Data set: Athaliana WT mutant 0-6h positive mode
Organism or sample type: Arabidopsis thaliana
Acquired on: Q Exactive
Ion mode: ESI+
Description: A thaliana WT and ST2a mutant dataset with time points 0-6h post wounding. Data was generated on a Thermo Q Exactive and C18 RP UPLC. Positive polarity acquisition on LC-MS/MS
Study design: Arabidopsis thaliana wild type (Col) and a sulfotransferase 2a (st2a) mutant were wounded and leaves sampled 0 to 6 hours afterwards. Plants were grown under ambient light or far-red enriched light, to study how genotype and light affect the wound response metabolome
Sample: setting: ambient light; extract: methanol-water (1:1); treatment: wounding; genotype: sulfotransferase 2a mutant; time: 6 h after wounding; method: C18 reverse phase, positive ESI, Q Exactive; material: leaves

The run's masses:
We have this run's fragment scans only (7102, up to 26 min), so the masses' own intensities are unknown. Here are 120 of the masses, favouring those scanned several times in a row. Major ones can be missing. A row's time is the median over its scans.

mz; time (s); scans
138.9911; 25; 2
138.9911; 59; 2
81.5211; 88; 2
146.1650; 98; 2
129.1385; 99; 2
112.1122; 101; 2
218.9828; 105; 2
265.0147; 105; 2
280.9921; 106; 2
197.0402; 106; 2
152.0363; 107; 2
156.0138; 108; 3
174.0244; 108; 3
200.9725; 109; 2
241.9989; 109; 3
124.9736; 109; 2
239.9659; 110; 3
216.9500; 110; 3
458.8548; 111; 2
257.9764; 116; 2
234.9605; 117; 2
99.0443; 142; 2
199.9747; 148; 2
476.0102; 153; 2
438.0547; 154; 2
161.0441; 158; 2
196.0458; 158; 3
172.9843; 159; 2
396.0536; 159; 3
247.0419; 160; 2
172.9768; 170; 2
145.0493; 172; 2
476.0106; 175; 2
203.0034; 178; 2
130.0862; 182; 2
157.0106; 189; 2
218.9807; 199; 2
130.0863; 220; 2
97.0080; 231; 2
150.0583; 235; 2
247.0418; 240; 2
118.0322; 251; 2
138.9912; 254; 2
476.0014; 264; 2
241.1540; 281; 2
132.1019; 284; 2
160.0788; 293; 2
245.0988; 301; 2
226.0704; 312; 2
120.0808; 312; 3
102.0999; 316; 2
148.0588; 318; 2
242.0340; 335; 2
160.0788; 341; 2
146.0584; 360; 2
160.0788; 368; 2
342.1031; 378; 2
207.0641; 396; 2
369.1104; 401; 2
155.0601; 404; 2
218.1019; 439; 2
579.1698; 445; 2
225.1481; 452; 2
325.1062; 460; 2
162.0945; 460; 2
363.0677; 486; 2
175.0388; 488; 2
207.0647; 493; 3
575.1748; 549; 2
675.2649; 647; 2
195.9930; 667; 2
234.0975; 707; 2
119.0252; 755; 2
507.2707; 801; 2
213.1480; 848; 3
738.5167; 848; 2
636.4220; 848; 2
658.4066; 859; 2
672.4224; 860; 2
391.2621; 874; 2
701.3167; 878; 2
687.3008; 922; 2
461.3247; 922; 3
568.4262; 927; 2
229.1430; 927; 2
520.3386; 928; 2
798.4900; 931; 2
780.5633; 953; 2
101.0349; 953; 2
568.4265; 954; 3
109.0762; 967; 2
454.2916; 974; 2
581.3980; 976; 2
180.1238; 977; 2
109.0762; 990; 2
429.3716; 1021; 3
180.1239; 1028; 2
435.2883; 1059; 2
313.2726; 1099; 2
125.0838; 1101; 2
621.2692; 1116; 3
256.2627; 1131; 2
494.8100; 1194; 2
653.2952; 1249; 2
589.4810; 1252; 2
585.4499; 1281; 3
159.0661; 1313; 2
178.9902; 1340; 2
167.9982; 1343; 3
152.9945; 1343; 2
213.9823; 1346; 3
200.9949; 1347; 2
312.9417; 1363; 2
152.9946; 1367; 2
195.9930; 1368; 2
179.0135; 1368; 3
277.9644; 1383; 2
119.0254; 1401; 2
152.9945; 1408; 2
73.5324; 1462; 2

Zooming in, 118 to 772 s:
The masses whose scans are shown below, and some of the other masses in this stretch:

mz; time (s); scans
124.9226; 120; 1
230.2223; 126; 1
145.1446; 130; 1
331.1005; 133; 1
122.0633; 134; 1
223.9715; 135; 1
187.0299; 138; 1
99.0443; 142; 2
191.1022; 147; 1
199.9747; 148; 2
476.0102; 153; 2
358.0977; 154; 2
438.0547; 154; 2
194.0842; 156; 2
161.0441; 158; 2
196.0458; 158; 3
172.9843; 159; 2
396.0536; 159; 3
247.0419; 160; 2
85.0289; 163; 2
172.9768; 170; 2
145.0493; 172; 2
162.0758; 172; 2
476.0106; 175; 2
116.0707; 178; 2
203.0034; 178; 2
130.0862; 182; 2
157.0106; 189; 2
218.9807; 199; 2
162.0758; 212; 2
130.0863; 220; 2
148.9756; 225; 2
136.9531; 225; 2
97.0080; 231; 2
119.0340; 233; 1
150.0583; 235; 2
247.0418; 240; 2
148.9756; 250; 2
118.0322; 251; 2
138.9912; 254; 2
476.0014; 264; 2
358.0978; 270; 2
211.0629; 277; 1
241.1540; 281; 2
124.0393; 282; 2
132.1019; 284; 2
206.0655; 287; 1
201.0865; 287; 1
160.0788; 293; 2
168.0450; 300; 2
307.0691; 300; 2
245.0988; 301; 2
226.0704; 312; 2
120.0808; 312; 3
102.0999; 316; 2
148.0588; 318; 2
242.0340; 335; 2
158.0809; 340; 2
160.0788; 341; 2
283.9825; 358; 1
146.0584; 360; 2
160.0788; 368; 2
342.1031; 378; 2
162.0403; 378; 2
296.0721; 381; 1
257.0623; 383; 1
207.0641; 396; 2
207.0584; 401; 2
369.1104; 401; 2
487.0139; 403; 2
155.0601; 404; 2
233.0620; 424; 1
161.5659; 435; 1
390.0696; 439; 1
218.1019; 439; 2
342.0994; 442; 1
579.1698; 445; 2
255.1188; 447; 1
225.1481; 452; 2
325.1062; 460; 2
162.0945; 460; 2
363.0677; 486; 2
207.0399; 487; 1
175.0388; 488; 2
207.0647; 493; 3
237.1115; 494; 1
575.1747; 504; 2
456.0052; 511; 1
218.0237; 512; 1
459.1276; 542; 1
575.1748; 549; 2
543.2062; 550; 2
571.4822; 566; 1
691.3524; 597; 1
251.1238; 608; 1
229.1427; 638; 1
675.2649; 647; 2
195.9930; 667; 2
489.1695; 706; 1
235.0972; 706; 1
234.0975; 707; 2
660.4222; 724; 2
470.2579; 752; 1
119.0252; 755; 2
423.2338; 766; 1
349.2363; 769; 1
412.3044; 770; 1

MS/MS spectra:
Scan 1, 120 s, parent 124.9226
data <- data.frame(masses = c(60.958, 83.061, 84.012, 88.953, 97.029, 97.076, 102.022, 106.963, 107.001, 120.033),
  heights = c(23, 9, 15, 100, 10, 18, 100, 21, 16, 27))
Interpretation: Not annotated.

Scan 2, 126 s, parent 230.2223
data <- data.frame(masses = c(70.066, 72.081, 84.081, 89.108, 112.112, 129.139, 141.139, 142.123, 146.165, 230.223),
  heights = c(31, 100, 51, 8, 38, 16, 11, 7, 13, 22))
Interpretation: C12H28N3O+; most likely C12H27N3O as [M+H]+. No structure assigned.
Annotated peaks: m/z 70.066 C4H8N+ (C8H20N2O lost) | m/z 72.081 C4H10N+ (C8H18N2O lost) | m/z 84.081 C5H10N+ (C7H18N2O lost) | m/z 89.108 C4H13N2+ (C8H15NO lost) | m/z 112.112 C7H14N+ (C5H14N2O lost) | m/z 129.139 C7H17N2+ (C5H11NO lost) | m/z 141.139 C8H17N2+ (C4H11NO lost) | m/z 142.123 C8H16NO+ (C4H12N2 lost) | m/z 146.165 C7H20N3+ (C5H8O lost) | m/z 230.223 C12H28N3O+ (precursor)

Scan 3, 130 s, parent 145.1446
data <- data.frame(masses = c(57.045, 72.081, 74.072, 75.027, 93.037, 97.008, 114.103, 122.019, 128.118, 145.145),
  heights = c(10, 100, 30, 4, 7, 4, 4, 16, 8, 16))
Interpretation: C6H17N4+; most likely C6H16N4 as [M+H]+. No structure assigned. Class: Organonitrogen compounds.
Chance of each structure for C6H16N4 [M+H]+: N6-Methylagmatine, CNC(=N)NCCCCN (0.15) | none of these (0.85)
Annotated peaks: m/z 57.045 C2H5N2+ (C4H12N2 lost) | m/z 72.081 C4H10N+ (C2H7N3 lost) | m/z 114.103 C5H12N3+ (CH5N lost) | m/z 128.118 C6H14N3+ (NH3 lost) | m/z 145.145 C6H17N4+ (precursor)

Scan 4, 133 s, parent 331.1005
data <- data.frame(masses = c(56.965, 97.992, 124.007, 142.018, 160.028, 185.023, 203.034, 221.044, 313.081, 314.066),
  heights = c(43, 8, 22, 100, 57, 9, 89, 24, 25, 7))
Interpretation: Ion formula C10H20KN4O6+; adduct and structure open. This ion alone may not settle the call.
Annotated peaks: m/z 160.028 C6H7KN3+ | m/z 185.023 C7H6KN4+ | m/z 203.034 C7H8KN4O+ | m/z 221.044 C7H10KN4O2+

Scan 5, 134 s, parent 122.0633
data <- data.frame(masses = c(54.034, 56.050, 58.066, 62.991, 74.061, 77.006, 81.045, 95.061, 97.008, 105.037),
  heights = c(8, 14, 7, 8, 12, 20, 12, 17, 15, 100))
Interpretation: Precursor loses NH3 to 105.037, C2H7N to 77.006, CH4S to 74.061. Tentative formulas, best first: C4H12NOS+, score 0.80. The first would be C4H11NOS as [M+H]+. Under C4H12NOS+: fragment formulas: 105.037 C4H9OS+, 77.006 C2H5OS+, 74.061 C3H8NO+, 62.991 CH3OS+, 58.066 C3H8N+, 56.050 C3H6N+, 54.034 C3H4N+.

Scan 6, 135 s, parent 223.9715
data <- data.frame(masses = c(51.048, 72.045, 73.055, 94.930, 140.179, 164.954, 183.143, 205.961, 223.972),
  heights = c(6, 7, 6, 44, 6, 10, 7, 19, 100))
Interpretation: Reads as inorganic or metal-containing ion. A better scan would help confirm this.

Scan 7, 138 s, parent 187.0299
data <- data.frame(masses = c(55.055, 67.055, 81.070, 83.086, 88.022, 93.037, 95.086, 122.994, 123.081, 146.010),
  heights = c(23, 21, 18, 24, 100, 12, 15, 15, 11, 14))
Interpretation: Unassigned.

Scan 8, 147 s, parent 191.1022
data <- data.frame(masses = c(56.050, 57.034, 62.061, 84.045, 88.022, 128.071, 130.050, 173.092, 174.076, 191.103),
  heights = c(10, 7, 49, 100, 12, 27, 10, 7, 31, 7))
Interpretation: Tentatively n5-(2-hydroxyethyl)-l-glutamine, NC(CCC(=O)NCCO)C(=O)O (C7H14N2O4, [M+H]+).
Chance of each structure for C7H14N2O4 [M+H]+: n5-(2-hydroxyethyl)-l-glutamine, NC(CCC(=O)NCCO)C(=O)O (0.53) | 2-amino-5-(2-aminoethoxy)-5-oxopentanoic acid, NCCOC(=O)CCC(N)C(=O)O (0.04) | none of these (0.43)
Annotated peaks: m/z 56.050 C3H6N+ (C4H9NO4 lost) | m/z 57.034 C3H5O+ (C4H10N2O3 lost) | m/z 62.061 C2H8NO+ (C5H7NO3 lost) | m/z 84.045 C4H6NO+ (C3H9NO3 lost) | m/z 128.071 C6H10NO2+ (CH5NO2 lost) | m/z 130.050 C5H8NO3+ (C2H7NO lost) | m/z 173.092 C7H13N2O3+ (H2O lost) | m/z 174.076 C7H12NO4+ (NH3 lost) | m/z 191.103 C7H15N2O4+ (precursor)

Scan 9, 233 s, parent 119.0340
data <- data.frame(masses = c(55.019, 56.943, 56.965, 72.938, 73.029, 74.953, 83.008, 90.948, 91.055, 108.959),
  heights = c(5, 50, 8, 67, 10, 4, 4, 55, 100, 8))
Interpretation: C4H7O4+; most likely C4H6O4 as [M+H]+. No structure assigned. Some main peaks are unassigned, so the spectrum may be mixed.

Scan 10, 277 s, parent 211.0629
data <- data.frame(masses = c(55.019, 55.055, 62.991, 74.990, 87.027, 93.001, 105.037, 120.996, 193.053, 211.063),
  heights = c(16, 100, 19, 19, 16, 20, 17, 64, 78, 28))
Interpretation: C7H15O5S+; most likely C7H14O5S as [M+H]+. No structure assigned.
Annotated peaks: m/z 55.019 C3H3O+ | m/z 55.055 C4H7+ (C3H8O5S lost) | m/z 62.991 CH3OS+ (C6H12O4 lost) | m/z 74.990 C2H3OS+ (C5H12O4 lost) | m/z 87.027 C4H7S+ (C3H8O5 lost) | m/z 93.001 C2H5O2S+ (C5H10O3 lost) | m/z 105.037 C4H9OS+ (C3H6O4 lost) | m/z 120.996 C3H5O3S+ (C4H10O2 lost) | m/z 193.053 C7H13O4S+ (H2O lost) | m/z 211.063 C7H15O5S+ (precursor)

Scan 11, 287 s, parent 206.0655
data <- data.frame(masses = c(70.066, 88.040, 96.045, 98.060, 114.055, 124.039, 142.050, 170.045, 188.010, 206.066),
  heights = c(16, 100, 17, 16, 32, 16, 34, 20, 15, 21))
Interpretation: C7H12NO6+; most likely C7H11NO6 as [M+H]+. No structure assigned.
Chance of each structure for C7H11NO6 [M+H]+: CC(N)(C(=O)O)C(CC(=O)O)C(=O)O (in silico) (0.09) | 4-aminobutane-1,1,4-tricarboxylic acid, NC(CCC(C(=O)O)C(=O)O)C(=O)O (0.04) | none of these (0.87)
Annotated peaks: m/z 70.066 C4H8N+ (C3H4O6 lost) | m/z 88.040 C3H6NO2+ (C4H6O4 lost) | m/z 96.045 C5H6NO+ (C2H6O5 lost) | m/z 98.060 C5H8NO+ (C2H4O5 lost) | m/z 114.055 C5H8NO2+ (C2H4O4 lost) | m/z 124.039 C6H6NO2+ | m/z 142.050 C6H8NO3+ (CH2O2 + H2O lost) | m/z 170.045 C7H8NO4+ (2 H2O lost) | m/z 206.066 C7H12NO6+ (precursor)

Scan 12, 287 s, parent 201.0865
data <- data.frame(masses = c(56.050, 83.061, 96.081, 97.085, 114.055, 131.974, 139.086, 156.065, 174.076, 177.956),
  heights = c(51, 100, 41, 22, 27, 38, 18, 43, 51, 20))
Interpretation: C8H13N2O4+; most likely C8H12N2O4 as [M+H]+. No structure assigned.
Chance of each structure for C8H12N2O4 [M+H]+: CC1C2C(CCN2C(=O)O)N1C(=O)O (0.06) | 1,4-dihydroxy-4a,5,6,7,8,8a-hexahydroquinoxaline-2,3-dione, O=C1C(=O)N(O)C2CCCCC2N1O (0.05) | none of these (0.89)
Annotated peaks: m/z 56.050 C3H6N+ (C5H7NO4 lost) | m/z 83.061 C4H7N2+ (C4H6O4 lost) | m/z 96.081 C6H10N+ (C2H3NO4 lost) | m/z 114.055 C5H8NO2+ (C3H5NO2 lost) | m/z 139.086 C7H11N2O+ (CH2O3 lost) | m/z 156.065 C7H10NO3+ (CH3NO lost) | m/z 174.076 C7H12NO4+ (HCN lost)

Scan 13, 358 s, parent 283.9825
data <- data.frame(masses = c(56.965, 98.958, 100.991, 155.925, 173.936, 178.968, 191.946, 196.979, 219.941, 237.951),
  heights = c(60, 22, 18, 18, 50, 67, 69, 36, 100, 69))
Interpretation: Reads as inorganic or metal-containing ion.

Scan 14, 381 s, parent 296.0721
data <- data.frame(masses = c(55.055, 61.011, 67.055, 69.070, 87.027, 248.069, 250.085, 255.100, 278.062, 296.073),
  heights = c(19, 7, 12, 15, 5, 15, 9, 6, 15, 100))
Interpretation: Precursor loses H2O to 278.062, CH4S to 248.069. By mass alone: 69.070 C5H9+, 67.055 C5H7+, 55.055 C4H7+. Tentative formulas, best first: C10H19NO5PS+, score 0.42.

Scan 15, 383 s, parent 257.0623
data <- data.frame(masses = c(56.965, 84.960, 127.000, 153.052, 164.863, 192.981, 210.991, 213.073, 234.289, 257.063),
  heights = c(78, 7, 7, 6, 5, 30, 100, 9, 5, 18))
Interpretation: Reads as calcium adduct ion (CaC9H17N2O2S+).

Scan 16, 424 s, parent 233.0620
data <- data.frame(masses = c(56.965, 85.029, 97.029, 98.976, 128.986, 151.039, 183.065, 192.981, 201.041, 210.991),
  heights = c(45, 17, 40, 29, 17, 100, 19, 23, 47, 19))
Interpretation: By mass alone: 97.029 C5H5O2+.

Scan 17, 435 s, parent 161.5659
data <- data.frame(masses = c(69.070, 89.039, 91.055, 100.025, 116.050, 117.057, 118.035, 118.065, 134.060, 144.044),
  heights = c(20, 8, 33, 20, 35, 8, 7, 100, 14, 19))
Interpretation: Unassigned.

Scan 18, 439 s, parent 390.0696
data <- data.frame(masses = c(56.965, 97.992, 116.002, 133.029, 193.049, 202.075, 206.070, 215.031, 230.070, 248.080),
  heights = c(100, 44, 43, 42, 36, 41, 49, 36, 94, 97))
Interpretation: Reads as calcium adduct ion (CaC14H19N2O7Na+).

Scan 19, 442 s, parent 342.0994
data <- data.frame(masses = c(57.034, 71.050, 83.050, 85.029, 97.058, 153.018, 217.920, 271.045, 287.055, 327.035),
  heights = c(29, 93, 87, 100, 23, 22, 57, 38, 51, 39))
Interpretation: By mass alone: 85.029 C4H5O2+, 83.050 C5H7O+, 71.050 C4H7O+, 57.034 C3H5O+. Tentative formulas, best first: C15H20NO6S+, score 0.09.

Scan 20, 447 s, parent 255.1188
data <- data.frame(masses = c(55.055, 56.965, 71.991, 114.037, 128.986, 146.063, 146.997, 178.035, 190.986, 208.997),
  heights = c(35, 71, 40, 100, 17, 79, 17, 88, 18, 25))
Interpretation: By mass alone: 55.055 C4H7+.

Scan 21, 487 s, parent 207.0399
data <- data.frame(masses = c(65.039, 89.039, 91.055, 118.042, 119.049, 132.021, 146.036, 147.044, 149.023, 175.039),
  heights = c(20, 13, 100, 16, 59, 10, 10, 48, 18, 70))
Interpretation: By mass alone: 65.039 C5H5+.

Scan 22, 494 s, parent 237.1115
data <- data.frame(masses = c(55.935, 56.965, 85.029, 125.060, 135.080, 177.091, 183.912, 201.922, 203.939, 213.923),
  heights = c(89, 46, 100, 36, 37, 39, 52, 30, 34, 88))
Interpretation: Tentative composition C13H17O4+. This ion alone may not settle the call.

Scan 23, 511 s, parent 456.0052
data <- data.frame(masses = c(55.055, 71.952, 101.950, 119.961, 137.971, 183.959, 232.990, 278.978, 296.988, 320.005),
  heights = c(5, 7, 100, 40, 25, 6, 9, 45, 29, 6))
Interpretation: Reads as inorganic or metal-containing ion.

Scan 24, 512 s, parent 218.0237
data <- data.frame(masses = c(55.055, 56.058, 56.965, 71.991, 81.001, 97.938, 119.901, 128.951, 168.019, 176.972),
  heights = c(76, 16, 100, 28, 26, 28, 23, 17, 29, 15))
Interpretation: By mass alone: 55.055 C4H7+.

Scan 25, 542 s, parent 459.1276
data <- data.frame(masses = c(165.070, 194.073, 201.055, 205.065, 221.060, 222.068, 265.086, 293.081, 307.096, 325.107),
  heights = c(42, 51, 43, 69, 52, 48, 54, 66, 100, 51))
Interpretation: C23H23O10+; most likely C23H22O10 as [M+H]+. No structure assigned.
Annotated peaks: m/z 165.070 C13H9+ | m/z 194.073 C14H10O+• | m/z 201.055 C12H9O3+ | m/z 205.065 C15H9O+ | m/z 221.060 C15H9O2+ | m/z 222.068 C15H10O2+•

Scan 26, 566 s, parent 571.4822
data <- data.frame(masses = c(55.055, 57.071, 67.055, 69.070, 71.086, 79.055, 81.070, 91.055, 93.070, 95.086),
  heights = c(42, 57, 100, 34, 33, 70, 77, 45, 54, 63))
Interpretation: By mass alone: 95.086 C7H11+, 93.070 C7H9+, 91.055 C7H7+, 81.070 C6H9+, 79.055 C6H7+, 71.086 C5H11+, 69.070 C5H9+, 67.055 C5H7+, 57.071 C4H9+, 55.055 C4H7+.

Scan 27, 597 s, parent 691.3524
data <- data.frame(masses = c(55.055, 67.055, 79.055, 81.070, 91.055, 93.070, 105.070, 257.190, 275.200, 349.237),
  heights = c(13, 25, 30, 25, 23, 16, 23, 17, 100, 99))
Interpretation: C33H55O15+; most likely C33H54O15 as [M+H]+. No structure assigned.

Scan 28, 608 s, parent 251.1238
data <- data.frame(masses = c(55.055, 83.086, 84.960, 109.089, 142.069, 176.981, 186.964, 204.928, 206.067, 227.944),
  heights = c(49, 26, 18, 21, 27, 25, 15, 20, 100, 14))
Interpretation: Precursor loses C2H7N to 206.067. By mass alone: 55.055 C4H7+. Tentative formulas, best first: C10H23N2OS2+, score 0.18.

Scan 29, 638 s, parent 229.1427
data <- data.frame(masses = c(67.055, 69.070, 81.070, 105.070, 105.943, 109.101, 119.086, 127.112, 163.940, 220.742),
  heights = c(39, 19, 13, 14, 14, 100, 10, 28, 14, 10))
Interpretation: C12H21O4+; most likely C12H20O4 as [M+H]+. No structure assigned.
Annotated peaks: m/z 67.055 C5H7+ (C7H14O4 lost) | m/z 69.070 C5H9+ (C7H12O4 lost) | m/z 81.070 C6H9+ (C6H12O4 lost) | m/z 105.070 C8H9+ | m/z 109.101 C8H13+ (C4H8O4 lost) | m/z 119.086 C9H11+ | m/z 127.112 C8H15O+ (C4H6O3 lost)

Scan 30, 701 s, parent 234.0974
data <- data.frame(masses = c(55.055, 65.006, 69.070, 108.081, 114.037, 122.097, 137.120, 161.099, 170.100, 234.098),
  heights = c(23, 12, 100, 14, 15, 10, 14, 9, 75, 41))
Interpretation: Likely 1-isothiocyanato-8-methanesulfinyloctane, C[S+]([O-])CCCCCCCCN=C=S (C10H19NOS2, [M+H]+).
Chance of each structure for C10H19NOS2 [M+H]+: 1-isothiocyanato-8-methanesulfinyloctane, C[S+]([O-])CCCCCCCCN=C=S (0.81) | none of these (0.19)
Annotated peaks: m/z 55.055 C4H7+ (C6H13NOS2 lost) | m/z 65.006 CH5OS+ (C9H15NS lost) | m/z 69.070 C5H9+ (C5H11NOS2 lost) | m/z 108.081 C7H10N+ | m/z 114.037 C5H8NS+ from *CCCCN=C=S | m/z 122.097 C8H12N+ | m/z 161.099 C8H17OS+ from *CCCCCCC[S+](C)[O-] | m/z 170.100 C9H16NS+ from *CCCCCCCCN=C=S | m/z 234.098 C10H20NOS2+ (precursor)

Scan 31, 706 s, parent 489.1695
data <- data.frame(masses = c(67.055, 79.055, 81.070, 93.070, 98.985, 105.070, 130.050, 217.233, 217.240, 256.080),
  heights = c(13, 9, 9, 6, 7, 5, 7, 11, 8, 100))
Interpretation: Elutes with scan 30, and together they fit one molecule, C10H19NOS2, as [M+H]+ there and [2M+Na]+ here. Going by this scan only: By mass alone: 130.050 C5H8NO3+, 105.070 C8H9+, 93.070 C7H9+, 81.070 C6H9+, 79.055 C6H7+, 67.055 C5H7+.

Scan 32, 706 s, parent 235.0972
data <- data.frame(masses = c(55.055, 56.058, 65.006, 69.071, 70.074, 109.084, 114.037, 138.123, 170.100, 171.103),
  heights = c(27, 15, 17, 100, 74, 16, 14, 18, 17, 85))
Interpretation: By mass alone: 69.071 C5H9+, 55.055 C4H7+.

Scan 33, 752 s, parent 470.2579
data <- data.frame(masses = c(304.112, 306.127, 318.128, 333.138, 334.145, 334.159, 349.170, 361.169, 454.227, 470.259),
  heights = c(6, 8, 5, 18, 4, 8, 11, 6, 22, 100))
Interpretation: Tentative composition C33H32N3+.

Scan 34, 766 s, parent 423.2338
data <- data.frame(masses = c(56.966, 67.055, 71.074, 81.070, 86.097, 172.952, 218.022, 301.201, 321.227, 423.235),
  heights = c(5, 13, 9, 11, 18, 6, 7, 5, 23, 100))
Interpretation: By mass alone: 86.097 C5H12N+, 81.070 C6H9+, 67.055 C5H7+.

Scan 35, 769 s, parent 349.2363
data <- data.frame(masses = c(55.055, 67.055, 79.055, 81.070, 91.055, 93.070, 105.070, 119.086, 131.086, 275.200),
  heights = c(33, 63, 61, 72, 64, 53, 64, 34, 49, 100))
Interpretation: Ion formula C21H33O4+; adduct and structure open.
Chance of each structure for C21H34O5 [M+H-H2O]+: CCC=CCC1C(=O)C=CC1CCCCCCCC(=O)OCC(O)CO (0.21) | none of these (0.79)
Annotated peaks: m/z 55.055 C4H7+ | m/z 67.055 C5H7+ | m/z 79.055 C6H7+ | m/z 81.070 C6H9+ | m/z 91.055 C7H7+ | m/z 93.070 C7H9+ | m/z 105.070 C8H9+ | m/z 119.086 C9H11+ | m/z 131.086 C10H11+

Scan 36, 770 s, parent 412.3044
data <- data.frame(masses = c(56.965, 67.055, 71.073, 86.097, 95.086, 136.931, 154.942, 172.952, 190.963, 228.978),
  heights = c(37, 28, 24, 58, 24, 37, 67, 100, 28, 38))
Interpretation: Tentative composition C23H42NO5+. Some main peaks are unassigned, so the spectrum may be mixed.

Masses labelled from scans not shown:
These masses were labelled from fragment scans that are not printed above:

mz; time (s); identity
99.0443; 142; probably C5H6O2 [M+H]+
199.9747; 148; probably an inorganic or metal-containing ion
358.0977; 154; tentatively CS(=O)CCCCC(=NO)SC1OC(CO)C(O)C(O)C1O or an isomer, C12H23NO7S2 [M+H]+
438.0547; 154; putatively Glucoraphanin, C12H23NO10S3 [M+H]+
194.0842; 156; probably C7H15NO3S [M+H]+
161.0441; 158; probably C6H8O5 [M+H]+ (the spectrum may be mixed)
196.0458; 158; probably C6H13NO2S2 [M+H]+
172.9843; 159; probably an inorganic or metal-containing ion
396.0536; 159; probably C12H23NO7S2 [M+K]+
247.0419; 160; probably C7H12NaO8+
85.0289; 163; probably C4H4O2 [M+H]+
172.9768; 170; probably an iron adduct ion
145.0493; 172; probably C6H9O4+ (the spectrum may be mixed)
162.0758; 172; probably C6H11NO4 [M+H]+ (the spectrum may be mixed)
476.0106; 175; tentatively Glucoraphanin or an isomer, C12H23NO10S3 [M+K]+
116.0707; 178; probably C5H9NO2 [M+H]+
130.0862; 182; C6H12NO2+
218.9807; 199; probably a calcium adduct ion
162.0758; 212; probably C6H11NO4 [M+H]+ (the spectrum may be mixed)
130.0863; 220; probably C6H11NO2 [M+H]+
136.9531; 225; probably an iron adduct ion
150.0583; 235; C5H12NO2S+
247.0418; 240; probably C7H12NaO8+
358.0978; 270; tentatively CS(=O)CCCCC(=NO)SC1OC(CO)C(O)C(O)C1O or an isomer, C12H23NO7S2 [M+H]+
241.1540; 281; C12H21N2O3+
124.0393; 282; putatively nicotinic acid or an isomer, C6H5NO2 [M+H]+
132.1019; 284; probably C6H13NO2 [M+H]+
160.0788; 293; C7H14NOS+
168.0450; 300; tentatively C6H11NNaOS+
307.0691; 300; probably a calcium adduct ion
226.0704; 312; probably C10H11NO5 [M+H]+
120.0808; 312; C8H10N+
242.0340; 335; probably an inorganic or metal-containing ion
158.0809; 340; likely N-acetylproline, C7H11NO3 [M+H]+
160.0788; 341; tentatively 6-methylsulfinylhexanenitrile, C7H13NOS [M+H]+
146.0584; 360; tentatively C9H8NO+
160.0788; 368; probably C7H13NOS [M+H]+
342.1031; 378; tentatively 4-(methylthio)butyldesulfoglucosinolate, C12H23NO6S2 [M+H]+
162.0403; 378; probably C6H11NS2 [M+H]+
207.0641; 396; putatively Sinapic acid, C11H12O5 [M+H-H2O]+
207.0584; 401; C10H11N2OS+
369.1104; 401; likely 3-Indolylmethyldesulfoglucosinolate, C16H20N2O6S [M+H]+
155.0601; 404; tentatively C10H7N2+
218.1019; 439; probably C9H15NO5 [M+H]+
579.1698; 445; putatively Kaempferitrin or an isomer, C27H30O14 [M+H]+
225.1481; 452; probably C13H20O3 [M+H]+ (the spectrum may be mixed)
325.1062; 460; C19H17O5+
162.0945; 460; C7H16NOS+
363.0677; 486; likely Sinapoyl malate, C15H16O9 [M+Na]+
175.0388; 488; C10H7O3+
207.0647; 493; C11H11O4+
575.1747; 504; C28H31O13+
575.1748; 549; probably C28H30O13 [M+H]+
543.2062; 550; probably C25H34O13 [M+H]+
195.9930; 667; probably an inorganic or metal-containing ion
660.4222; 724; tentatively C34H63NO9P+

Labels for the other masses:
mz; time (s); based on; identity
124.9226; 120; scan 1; unknown
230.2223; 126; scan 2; probably C12H27N3O [M+H]+
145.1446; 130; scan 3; probably C6H16N4 [M+H]+
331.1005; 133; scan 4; probably C10H20KN4O6+
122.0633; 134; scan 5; unknown
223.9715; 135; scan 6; probably an inorganic or metal-containing ion
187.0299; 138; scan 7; unknown
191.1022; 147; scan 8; tentatively n5-(2-hydroxyethyl)-l-glutamine, C7H14N2O4 [M+H]+
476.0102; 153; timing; probably [M+K]+ of the molecule that gives 438.0547 (putatively Glucoraphanin)
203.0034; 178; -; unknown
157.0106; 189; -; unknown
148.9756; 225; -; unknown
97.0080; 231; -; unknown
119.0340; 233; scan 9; probably C4H6O4 [M+H]+ (the spectrum may be mixed)
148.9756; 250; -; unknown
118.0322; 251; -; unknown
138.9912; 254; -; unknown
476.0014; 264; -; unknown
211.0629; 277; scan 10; probably C7H14O5S [M+H]+
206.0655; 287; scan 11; probably C7H11NO6 [M+H]+
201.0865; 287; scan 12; probably C8H12N2O4 [M+H]+
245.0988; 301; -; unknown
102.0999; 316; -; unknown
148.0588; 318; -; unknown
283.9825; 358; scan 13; probably an inorganic or metal-containing ion
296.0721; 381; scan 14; unknown
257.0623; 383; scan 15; probably a calcium adduct ion
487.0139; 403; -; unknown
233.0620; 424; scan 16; unknown
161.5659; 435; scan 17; unknown
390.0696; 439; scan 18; probably a calcium adduct ion
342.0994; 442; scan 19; unknown
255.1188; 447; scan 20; unknown
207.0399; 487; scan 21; unknown
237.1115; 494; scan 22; tentatively C13H17O4+
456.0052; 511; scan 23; probably an inorganic or metal-containing ion
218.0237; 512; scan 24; unknown
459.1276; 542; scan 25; probably C23H22O10 [M+H]+
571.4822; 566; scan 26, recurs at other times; unknown (perhaps background, or a peak's tail)
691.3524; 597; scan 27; probably C33H54O15 [M+H]+
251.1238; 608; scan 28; unknown
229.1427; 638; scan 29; probably C12H20O4 [M+H]+
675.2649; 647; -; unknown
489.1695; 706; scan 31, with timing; probably [2M+Na]+ of the molecule that gives 234.0975 (likely 1-isothiocyanato-8-methanesulfinyloctane)
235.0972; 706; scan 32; unknown
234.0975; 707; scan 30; likely 1-isothiocyanato-8-methanesulfinyloctane, C10H19NOS2 [M+H]+
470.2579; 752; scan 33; tentatively C33H32N3+
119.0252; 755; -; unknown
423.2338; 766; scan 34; unknown
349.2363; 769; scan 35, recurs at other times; C21H33O4+ (perhaps background, or a peak's tail)
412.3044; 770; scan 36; tentatively C23H42NO5+ (the spectrum may be mixed)

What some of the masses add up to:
- At 154 s, 2 masses probably come from one molecule, putatively Glucoraphanin (C12H23NO10S3): 438.0547 [M+H]+ and 476.0102 [M+K]+.
- At 707 s, 2 masses probably come from one molecule, likely 1-isothiocyanato-8-methanesulfinyloctane (C10H19NOS2): 234.0975 [M+H]+ and 489.1695 [2M+Na]+.